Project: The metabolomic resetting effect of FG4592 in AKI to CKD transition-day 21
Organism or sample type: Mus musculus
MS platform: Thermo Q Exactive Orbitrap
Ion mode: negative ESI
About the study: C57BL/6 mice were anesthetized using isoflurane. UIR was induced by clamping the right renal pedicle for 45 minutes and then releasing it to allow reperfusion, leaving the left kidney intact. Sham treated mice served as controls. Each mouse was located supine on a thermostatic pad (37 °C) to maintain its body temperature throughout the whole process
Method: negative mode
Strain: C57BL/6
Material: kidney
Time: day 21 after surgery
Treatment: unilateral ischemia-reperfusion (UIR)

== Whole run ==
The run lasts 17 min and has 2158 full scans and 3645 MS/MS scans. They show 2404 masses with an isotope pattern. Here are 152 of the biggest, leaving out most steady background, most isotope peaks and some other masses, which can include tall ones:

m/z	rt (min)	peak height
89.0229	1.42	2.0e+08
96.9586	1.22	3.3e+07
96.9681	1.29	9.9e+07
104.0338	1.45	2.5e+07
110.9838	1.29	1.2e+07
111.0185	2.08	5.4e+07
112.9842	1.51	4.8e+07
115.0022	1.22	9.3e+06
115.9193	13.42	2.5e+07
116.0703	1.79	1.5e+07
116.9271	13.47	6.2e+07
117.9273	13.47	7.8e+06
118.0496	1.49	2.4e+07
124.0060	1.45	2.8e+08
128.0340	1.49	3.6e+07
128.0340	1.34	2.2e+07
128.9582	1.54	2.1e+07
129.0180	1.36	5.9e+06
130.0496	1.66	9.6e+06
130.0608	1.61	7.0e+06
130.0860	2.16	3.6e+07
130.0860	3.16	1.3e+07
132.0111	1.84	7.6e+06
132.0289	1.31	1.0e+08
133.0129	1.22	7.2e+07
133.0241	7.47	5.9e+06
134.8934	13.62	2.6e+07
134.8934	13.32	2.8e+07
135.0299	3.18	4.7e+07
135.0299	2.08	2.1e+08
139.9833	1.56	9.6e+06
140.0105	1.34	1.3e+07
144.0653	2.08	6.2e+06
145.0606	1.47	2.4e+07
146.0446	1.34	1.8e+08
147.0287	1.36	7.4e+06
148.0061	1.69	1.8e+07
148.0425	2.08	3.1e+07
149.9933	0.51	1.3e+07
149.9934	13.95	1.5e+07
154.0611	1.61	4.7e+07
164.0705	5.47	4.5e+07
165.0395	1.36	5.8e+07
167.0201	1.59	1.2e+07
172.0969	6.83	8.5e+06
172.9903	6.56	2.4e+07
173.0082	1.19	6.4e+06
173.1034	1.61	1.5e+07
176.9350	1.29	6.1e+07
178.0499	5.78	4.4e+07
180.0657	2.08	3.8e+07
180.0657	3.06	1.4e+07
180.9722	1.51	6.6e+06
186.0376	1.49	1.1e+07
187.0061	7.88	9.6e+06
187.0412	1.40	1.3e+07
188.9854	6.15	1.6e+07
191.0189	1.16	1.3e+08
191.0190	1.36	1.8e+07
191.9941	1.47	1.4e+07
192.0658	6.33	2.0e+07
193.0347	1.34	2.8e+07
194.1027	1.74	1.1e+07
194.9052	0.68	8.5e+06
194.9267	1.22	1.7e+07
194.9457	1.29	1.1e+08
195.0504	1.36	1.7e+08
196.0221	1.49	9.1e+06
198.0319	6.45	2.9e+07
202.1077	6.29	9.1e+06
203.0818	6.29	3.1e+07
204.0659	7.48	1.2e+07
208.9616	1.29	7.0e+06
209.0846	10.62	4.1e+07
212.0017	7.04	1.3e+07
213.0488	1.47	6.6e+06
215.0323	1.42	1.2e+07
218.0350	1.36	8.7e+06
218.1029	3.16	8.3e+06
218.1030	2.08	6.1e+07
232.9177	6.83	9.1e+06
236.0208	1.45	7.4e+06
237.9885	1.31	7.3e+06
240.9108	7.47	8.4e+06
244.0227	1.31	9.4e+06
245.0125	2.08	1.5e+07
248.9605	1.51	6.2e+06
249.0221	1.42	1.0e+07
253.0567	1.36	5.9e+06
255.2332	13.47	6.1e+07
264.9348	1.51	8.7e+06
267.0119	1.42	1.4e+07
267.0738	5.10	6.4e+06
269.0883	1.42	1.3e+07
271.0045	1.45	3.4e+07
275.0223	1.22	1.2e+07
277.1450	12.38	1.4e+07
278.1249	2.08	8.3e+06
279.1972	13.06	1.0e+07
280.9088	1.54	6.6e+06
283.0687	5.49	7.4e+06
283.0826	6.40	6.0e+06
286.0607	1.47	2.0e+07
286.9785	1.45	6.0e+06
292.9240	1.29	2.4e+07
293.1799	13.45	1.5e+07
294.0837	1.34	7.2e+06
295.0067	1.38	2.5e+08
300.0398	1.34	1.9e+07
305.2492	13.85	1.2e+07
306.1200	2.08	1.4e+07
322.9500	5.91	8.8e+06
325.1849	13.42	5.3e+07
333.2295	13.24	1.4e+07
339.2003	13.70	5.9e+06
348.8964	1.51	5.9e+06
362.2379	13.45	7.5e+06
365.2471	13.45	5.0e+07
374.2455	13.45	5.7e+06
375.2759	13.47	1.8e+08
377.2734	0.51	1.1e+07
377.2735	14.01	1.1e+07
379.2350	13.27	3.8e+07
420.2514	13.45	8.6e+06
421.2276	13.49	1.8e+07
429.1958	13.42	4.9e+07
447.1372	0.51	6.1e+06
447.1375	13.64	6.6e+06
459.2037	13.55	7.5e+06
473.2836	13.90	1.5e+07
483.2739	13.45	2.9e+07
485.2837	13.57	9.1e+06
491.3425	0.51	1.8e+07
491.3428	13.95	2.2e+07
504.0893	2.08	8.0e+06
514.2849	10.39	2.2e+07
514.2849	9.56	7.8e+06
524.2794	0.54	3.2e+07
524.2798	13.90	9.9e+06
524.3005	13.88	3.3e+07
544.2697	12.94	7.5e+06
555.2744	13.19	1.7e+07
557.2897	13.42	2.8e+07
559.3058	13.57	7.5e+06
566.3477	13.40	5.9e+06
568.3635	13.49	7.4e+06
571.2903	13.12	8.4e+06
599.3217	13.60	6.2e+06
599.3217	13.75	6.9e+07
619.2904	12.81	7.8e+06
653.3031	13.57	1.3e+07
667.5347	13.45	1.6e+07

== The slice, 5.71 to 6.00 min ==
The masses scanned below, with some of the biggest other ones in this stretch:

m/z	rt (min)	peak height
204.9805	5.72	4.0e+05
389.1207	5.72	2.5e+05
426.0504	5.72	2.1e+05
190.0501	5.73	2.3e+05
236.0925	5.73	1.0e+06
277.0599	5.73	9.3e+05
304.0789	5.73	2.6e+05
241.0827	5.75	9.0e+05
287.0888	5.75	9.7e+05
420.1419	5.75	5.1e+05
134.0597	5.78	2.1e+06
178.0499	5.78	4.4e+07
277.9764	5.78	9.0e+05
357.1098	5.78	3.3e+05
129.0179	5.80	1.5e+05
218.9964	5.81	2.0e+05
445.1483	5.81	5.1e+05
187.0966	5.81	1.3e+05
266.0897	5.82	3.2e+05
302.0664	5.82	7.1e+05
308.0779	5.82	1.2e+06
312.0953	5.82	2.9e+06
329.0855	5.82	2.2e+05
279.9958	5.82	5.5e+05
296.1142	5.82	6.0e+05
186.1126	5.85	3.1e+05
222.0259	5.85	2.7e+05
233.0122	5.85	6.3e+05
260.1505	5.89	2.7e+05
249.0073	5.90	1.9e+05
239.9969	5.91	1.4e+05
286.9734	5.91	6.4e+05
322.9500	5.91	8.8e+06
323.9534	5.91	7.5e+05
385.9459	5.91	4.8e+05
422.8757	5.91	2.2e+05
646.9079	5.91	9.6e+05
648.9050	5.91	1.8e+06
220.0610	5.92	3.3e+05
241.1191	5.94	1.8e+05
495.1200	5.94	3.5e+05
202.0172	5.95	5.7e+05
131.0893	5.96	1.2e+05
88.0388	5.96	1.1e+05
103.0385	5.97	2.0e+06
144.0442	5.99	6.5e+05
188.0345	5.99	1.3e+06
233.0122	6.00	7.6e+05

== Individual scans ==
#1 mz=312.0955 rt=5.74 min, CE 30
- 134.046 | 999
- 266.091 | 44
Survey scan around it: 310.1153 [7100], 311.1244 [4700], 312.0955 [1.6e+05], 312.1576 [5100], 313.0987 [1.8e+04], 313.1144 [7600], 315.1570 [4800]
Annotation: Composition C11H14N5O6-; not identified further. Confidence 1.00. Class: Purine nucleosides.

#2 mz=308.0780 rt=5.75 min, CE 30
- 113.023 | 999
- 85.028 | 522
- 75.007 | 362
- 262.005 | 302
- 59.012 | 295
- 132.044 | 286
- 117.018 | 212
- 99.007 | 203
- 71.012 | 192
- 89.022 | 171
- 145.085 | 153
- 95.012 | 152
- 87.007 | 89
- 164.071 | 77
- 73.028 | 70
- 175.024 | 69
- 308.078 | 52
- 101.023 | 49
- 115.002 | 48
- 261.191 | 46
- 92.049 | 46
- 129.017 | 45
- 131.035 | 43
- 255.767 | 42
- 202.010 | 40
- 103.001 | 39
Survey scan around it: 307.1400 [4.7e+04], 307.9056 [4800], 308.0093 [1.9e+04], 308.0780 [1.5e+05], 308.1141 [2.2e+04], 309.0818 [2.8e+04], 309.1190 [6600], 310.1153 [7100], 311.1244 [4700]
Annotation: Likely formula C14H15NO7 ([M-H]-, ion C14H14NO7-). Confidence 0.97. Class: Organooxygen compounds.
Assigned peaks: 308.078 = C14H14NO7- (precursor) | 175.024 = C6H7O6- | 164.071 = C9H10NO2- | 132.044 = C8H6NO- | 131.035 = C5H7O4- | 129.017 = C5H5O4- | 117.018 = C4H5O4- | 115.002 = C4H3O4- | 113.023 = C5H5O3- | 101.023 = C4H5O3- | 99.007 = C4H3O3- | 95.012 = C5H3O2- | 92.049 = C6H6N- | 89.022 = C3H5O3- | 87.007 = C3H3O3- | 85.028 = C4H5O2- | 75.007 = C2H3O3- | 73.028 = C3H5O2- | 71.012 = C3H3O2- | 59.012 = C2H3O2-
Candidates for C14H15NO7 [M-H]-, with the chance of each: Indoxyl-beta-glucuronide, O=C(O)C1OC(Oc2c[nH]c3ccccc23)C(O)C(O)C1O: 0.14 | other: 0.86

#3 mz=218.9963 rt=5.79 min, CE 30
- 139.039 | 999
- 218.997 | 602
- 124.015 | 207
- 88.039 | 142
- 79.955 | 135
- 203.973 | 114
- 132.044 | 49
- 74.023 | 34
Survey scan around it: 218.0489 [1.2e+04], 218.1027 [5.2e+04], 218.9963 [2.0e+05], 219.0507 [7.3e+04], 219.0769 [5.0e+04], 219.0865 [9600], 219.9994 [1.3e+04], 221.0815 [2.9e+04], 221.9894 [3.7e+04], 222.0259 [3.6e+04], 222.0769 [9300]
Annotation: Likely formula C7H8O6S ([M-H]-, ion C7H7O6S-). Confidence 0.96.
Assigned peaks: 218.997 = C7H7O6S- (precursor) | 139.039 = C7H7O3-
Candidates for C7H8O6S [M-H]-, with the chance of each: Methylpyrogallol sulfate 2, COc1cccc(OS(=O)(=O)O)c1O: 0.08 | Methylpyrogallol sulfate 1, COc1cccc(O)c1OS(=O)(=O)O: 0.08 | (4-hydroxy-2-methoxyphenyl) hydrogen sulfate, COc1cc(O)ccc1OS(=O)(=O)O: 0.04 | 2-methylpyrogallol sulfate, COc1c(O)cccc1OS(=O)(=O)O: 0.04 | other: 0.76

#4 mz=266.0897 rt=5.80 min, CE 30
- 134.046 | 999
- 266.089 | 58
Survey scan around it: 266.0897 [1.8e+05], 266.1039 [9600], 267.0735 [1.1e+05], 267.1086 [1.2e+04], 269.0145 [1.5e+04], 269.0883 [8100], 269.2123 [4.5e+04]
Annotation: Elutes with scan 1, and together they fit one molecule, C10H13N5O4, as [M+HCOO]- there and [M-H]- here. Tentatively Adenosine, Nc1ncnc2c1ncn2C1OC(CO)C(O)C1O (C10H13N5O4, [M-H]-). Another ion of the same compound would help confirm this. Confidence 0.67.
Assigned peaks: 266.089 = C10H12N5O4- (precursor) | 134.046 = C5H4N5-

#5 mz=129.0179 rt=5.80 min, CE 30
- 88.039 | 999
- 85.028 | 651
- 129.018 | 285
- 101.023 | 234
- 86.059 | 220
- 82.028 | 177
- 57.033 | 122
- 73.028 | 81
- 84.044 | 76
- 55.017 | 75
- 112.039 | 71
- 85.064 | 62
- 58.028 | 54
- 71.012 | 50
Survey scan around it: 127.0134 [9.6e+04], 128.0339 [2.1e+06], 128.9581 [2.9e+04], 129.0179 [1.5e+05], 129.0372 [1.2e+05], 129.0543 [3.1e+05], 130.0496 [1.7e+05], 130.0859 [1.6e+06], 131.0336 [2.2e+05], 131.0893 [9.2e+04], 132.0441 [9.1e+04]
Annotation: Composition C5H5O4-; not identified further. The spectrum may be mixed.

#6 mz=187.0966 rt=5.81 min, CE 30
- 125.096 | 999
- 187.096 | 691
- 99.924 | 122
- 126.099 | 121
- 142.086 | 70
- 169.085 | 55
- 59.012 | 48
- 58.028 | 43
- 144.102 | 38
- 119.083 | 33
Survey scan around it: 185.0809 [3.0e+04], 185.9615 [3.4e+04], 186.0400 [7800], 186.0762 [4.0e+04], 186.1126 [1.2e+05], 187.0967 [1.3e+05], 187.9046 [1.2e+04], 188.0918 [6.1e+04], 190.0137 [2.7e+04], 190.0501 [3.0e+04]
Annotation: Composition C9H15O4-; not identified further. Confidence 1.00.
Assigned peaks: 187.096 = C9H15O4- (precursor) | 169.085 = C9H13O3- | 125.096 = C8H13O- | 59.012 = C2H3O2-

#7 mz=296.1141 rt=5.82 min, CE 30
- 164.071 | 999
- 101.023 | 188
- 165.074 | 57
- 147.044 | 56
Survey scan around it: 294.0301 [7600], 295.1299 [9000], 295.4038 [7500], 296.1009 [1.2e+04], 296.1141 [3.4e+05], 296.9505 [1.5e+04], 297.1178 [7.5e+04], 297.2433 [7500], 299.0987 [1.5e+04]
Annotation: Likely formula C14H19NO6 ([M-H]-, ion C14H18NO6-). Confidence 0.98.
Assigned peaks: 164.071 = C9H10NO2- | 147.044 = C9H7O2- | 101.023 = C4H5O3-
Candidates for C14H19NO6 [M-H]-, with the chance of each: O=C(O)C(Cc1ccccc1)NC1OC(CO)C(O)C1O: 0.25 | O=C(O)C(Cc1ccccc1)NCC(=O)C(O)C(O)CO: 0.15 | O=C(O)C(Cc1ccccc1)NCC1(O)OCC(O)C1O: 0.09 | O=C(O)C(Cc1ccccc1)NC1OCC(O)C(O)C1O (in silico): 0.04 | other: 0.47

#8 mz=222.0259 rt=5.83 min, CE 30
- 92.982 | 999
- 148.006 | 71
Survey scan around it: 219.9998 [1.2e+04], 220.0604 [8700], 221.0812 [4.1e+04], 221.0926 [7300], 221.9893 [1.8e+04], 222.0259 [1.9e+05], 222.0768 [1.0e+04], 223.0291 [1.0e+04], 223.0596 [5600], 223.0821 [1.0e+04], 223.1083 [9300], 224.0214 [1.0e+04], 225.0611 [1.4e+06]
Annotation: Likely formula C7H13NO3S2 ([M-H]-, ion C7H12NO3S2-). Confidence 0.99.
Assigned peaks: 148.006 = C4H6NO3S- | 92.982 = C2H5S2-
Candidates for C7H13NO3S2 [M-H]-, with the chance of each: 2-acetamido-3-(methylsulfanylmethylsulfanyl)propanoic acid, CSCSCC(NC(C)=O)C(=O)O: 0.46 | other: 0.54

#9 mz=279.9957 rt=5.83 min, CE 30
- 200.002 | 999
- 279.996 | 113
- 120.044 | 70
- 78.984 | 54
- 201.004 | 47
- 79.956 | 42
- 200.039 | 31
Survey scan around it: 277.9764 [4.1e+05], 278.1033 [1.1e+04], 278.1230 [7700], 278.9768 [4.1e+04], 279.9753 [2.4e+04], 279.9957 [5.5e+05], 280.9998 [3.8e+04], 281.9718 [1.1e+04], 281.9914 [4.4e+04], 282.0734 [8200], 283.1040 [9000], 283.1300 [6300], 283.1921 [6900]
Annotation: Likely formula C8H11NO6S2 ([M-H]-, ion C8H10NO6S2-). Confidence 0.98.
Assigned peaks: 279.996 = C8H10NO6S2- (precursor) | 120.044 = C7H6NO- | 78.984 = CH3O2S-

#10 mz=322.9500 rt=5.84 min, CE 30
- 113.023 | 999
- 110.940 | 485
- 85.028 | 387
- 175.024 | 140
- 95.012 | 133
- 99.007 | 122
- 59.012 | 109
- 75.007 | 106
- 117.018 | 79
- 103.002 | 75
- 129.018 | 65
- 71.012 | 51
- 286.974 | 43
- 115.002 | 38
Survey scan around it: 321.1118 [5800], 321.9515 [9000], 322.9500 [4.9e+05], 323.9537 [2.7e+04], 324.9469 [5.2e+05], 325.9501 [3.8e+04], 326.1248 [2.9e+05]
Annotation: [M-H]- of C8H11Cl3O7; a weak lead is Urochloralic acid, O=C(O)C1OC(OCC(Cl)(Cl)Cl)C(O)C(O)C1O or something close to it. Confidence 0.51. Class: Organooxygen compounds.
Assigned peaks: 286.974 = C8H9Cl2O7- | 175.024 = C6H7O6- | 129.018 = C5H5O4- | 117.018 = C4H5O4- | 113.023 = C5H5O3- | 110.940 = C2HCl2O- | 103.002 = C3H3O4- | 99.007 = C4H3O3- | 95.012 = C5H3O2- | 85.028 = C4H5O2- | 75.007 = C2H3O3- | 71.012 = C3H3O2- | 59.012 = C2H3O2-
Candidates for C8H11Cl3O7 [M-H]-, with the chance of each: Urochloralic acid, O=C(O)C1OC(OCC(Cl)(Cl)Cl)C(O)C(O)C1O: 0.33 | O=C(O)C1OC(OC(Cl)(Cl)CCl)C(O)C(O)C1O: 0.12 | O=C(O)C1OC(OC(Cl)C(Cl)Cl)C(O)C(O)C1O (in silico): 0.05 | other: 0.50

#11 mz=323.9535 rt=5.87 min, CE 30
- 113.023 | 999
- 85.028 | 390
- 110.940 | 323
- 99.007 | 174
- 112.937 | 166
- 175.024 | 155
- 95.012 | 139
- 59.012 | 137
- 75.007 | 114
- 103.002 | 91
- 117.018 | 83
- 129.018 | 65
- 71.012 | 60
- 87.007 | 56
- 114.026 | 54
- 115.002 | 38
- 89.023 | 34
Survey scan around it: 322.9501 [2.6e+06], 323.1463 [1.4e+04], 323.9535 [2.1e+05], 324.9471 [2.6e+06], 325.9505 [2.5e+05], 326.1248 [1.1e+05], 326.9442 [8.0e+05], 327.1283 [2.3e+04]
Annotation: Likely formula C8H11Cl3O7 ([M-H]-, ion C8H10Cl3O7-). Confidence 0.75. Class: Organooxygen compounds. What was isolated is the M+1 isotope of that ion.

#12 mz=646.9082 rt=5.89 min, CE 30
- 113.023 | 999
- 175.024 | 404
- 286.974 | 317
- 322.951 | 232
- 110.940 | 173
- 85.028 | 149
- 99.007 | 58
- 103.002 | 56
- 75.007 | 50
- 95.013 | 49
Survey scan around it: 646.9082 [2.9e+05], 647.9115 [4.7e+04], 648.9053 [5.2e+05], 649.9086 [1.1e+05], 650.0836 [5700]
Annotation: Elutes with scan 10, and together they fit one molecule, C8H11Cl3O7, as [M-H]- there and [2M-H]- here. So this ion is probably C16H21Cl6O14-.
Assigned peaks: 175.024 = C6H7O6- | 113.023 = C5H5O3- | 110.940 = C2HCl2O- | 103.002 = C3H3O4- | 99.007 = C4H3O3- | 95.013 = C5H3O2- | 85.028 = C4H5O2- | 75.007 = C2H3O3-

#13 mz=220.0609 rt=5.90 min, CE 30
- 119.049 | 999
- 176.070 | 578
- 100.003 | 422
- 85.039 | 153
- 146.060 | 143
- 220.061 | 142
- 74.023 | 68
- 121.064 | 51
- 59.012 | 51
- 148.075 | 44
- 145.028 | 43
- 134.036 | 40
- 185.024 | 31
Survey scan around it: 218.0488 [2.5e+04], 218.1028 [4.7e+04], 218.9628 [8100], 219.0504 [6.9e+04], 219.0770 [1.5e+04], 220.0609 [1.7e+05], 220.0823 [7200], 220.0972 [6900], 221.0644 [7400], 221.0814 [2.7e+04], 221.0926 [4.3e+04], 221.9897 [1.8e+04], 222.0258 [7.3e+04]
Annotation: Composition C11H10NO4-; not identified further. Confidence 1.00. Class: Carboxylic acids and derivatives.
Assigned peaks: 220.061 = C11H10NO4- (precursor) | 176.070 = C10H10NO2- | 148.075 = C9H10NO- | 146.060 = C9H8NO- | 145.028 = C9H5O2- | 121.064 = C8H9O- | 119.049 = C8H7O- | 100.003 = C3H2NO3- | 74.023 = C2H4NO2- | 59.012 = C2H3O2-

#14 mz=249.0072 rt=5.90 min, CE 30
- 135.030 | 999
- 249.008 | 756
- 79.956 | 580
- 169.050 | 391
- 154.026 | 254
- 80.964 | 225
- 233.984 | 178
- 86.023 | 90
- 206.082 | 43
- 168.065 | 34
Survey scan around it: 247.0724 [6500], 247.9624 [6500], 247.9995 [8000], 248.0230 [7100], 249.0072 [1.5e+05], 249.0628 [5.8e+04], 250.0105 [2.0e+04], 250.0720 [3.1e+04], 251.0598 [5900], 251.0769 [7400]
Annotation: Likely formula C8H10O7S ([M-H]-, ion C8H9O7S-). Confidence 0.91.
Assigned peaks: 249.008 = C8H9O7S- (precursor) | 169.050 = C8H9O4- | 135.030 = C4H7O5- | 80.964 = HO3S-
Candidates for C8H10O7S [M-H]-, with the chance of each: COc1cc(OS(=O)(=O)O)cc(OC)c1O (in silico): 0.11 | COc1cc(O)cc(OC)c1OS(=O)(=O)O (in silico): 0.03 | other: 0.86

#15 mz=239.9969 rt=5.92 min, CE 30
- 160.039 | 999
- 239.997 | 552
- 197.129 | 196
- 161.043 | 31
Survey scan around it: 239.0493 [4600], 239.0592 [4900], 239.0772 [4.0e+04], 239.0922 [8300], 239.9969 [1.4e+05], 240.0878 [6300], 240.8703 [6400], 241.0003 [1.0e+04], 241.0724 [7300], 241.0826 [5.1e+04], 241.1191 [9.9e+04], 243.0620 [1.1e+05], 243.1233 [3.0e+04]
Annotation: Formula candidates: C9H6NO5S- 0.22. Losses from the precursor: SO3 to 160.039.

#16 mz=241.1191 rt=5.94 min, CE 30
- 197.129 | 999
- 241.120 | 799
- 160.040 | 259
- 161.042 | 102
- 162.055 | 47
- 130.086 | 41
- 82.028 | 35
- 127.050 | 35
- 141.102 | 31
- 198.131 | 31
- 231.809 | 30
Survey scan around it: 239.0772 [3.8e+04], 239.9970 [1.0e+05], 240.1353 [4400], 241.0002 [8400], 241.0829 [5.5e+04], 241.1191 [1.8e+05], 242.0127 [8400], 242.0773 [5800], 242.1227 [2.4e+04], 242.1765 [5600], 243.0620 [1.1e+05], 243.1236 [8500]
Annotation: Likely formula C11H18N2O4 ([M-H]-, ion C11H17N2O4-). Confidence 0.95.
Assigned peaks: 241.120 = C11H17N2O4- (precursor) | 197.129 = C10H17N2O2- | 162.055 = C9H8NO2- | 160.040 = C9H6NO2- | 130.086 = C6H12NO2-
Candidates for C11H18N2O4 [M-H]-, with the chance of each: Pyroglutamylleucine, CC(C)CC(NC(=O)C1CCC(=O)N1)C(=O)O: 0.41 | PyroglutamylIsoleucine, CCC(C)C(NC(=O)C1CCC(=O)N1)C(=O)O: 0.28 | 2-[(5-oxopyrrolidine-2-carbonyl)amino]hexanoic acid, CCCCC(NC(=O)C1CCC(=O)N1)C(=O)O: 0.05 | other: 0.26

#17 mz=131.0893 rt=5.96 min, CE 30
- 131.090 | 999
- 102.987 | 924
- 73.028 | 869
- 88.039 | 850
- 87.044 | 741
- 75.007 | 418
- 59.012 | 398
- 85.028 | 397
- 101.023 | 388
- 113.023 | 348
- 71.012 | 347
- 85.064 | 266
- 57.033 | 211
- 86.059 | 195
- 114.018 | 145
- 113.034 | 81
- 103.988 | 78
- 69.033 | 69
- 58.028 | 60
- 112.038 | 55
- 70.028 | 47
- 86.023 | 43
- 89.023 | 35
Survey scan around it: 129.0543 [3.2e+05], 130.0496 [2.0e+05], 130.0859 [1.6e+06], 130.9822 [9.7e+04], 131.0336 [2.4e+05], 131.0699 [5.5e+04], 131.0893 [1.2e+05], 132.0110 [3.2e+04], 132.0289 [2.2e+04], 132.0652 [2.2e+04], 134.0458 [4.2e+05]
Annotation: No annotation. The spectrum may be mixed.

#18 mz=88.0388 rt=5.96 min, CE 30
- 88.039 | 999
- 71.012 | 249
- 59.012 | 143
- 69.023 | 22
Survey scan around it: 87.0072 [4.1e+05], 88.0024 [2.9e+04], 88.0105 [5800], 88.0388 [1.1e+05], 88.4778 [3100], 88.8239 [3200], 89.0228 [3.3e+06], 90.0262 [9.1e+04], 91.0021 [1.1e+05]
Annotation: Likely formula C3H7NO2 ([M-H]-, ion C3H6NO2-). Confidence 0.83.
Assigned peaks: 88.039 = C3H6NO2- (precursor) | 71.012 = C3H3O2- | 59.012 = C2H3O2-

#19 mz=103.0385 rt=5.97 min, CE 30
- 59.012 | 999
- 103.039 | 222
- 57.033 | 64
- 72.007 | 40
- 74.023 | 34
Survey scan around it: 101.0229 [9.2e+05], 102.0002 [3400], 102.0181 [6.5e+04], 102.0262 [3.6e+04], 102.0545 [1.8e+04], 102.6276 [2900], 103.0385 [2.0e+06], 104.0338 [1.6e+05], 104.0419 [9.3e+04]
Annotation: Composition C4H7O3-; not identified further. Confidence 1.00.
Assigned peaks: 103.039 = C4H7O3- (precursor) | 59.012 = C2H3O2- | 57.033 = C3H5O-

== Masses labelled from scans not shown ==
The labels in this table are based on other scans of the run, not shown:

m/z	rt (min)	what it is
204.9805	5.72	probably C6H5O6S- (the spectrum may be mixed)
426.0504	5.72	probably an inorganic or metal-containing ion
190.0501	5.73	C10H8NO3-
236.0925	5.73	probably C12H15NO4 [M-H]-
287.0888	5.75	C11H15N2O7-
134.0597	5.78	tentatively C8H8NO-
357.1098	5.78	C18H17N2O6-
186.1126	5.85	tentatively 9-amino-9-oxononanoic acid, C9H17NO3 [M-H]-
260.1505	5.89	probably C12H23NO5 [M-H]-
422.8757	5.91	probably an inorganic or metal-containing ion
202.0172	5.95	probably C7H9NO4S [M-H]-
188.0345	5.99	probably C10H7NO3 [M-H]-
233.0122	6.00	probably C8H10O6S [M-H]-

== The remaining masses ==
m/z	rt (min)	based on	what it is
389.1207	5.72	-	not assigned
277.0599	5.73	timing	probably [M+Cl]- of the molecule that gives 287.0888 (C10H14N2O5)
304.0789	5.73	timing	probably [M-H+HCOONa]- of the molecule that gives 236.0925 (C12H15NO4)
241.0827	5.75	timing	probably [M-H]- of the molecule that gives 287.0888 (C10H14N2O5)
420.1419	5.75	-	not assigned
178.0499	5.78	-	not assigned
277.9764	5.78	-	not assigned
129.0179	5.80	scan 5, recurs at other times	probably C5H5O4- (the spectrum may be mixed) (perhaps background, or a peak's tail)
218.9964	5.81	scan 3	probably C7H8O6S [M-H]-
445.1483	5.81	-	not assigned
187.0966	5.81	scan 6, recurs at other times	C9H15O4- (perhaps background, or a peak's tail)
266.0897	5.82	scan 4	tentatively Adenosine, C10H13N5O4 [M-H]-
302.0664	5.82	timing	probably [M+Cl]- of the molecule that gives 266.0897 (tentatively Adenosine)
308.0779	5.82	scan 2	probably C14H15NO7 [M-H]-
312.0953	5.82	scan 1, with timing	probably [M+HCOO]- of the molecule that gives 266.0897 (tentatively Adenosine)
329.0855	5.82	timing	probably [M+NO3]- of the molecule that gives 266.0897 (tentatively Adenosine)
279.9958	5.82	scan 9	probably C8H11NO6S2 [M-H]-
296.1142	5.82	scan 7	probably C14H19NO6 [M-H]-
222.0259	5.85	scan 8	probably C7H13NO3S2 [M-H]-
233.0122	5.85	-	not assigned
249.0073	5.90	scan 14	probably C8H10O7S [M-H]-
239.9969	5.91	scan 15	not assigned
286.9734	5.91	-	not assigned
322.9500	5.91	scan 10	tentatively Urochloralic acid or an isomer, C8H11Cl3O7 [M-H]-
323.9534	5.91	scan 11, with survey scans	probably an isotope peak of 322.9500
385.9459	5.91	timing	probably [M+NO3]- of the molecule that gives 322.9500 (tentatively Urochloralic acid or an isomer)
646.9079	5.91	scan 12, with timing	probably [2M-H]- of the molecule that gives 322.9500 (tentatively Urochloralic acid or an isomer)
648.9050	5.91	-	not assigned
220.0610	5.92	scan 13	C11H10NO4-
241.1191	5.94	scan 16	probably C11H18N2O4 [M-H]-
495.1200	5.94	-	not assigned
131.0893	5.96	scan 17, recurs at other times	not assigned (perhaps background, or a peak's tail)
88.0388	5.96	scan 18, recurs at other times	probably C3H7NO2 [M-H]- (perhaps background, or a peak's tail)
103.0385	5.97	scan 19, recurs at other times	C4H7O3- (perhaps background, or a peak's tail)
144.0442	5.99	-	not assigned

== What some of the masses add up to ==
- At 5.73 min, 2 masses probably come from one molecule, C12H15NO4: 236.0925 [M-H]- and 304.0789 [M-H+HCOONa]-.
- At 5.75 min, 3 masses probably come from one molecule, C10H14N2O5: 287.0888 [M+HCOO]-, 241.0827 [M-H]- and 277.0599 [M+Cl]-.
- At 5.82 min, 4 masses probably come from one molecule, tentatively Adenosine (C10H13N5O4): 266.0897 [M-H]-, 312.0953 [M+HCOO]-, 302.0664 [M+Cl]- and 329.0855 [M+NO3]-.
- At 5.91 min, 3 masses probably come from one molecule, tentatively Urochloralic acid or an isomer (C8H11Cl3O7): 322.9500 [M-H]-, 385.9459 [M+NO3]- and 646.9079 [2M-H]-.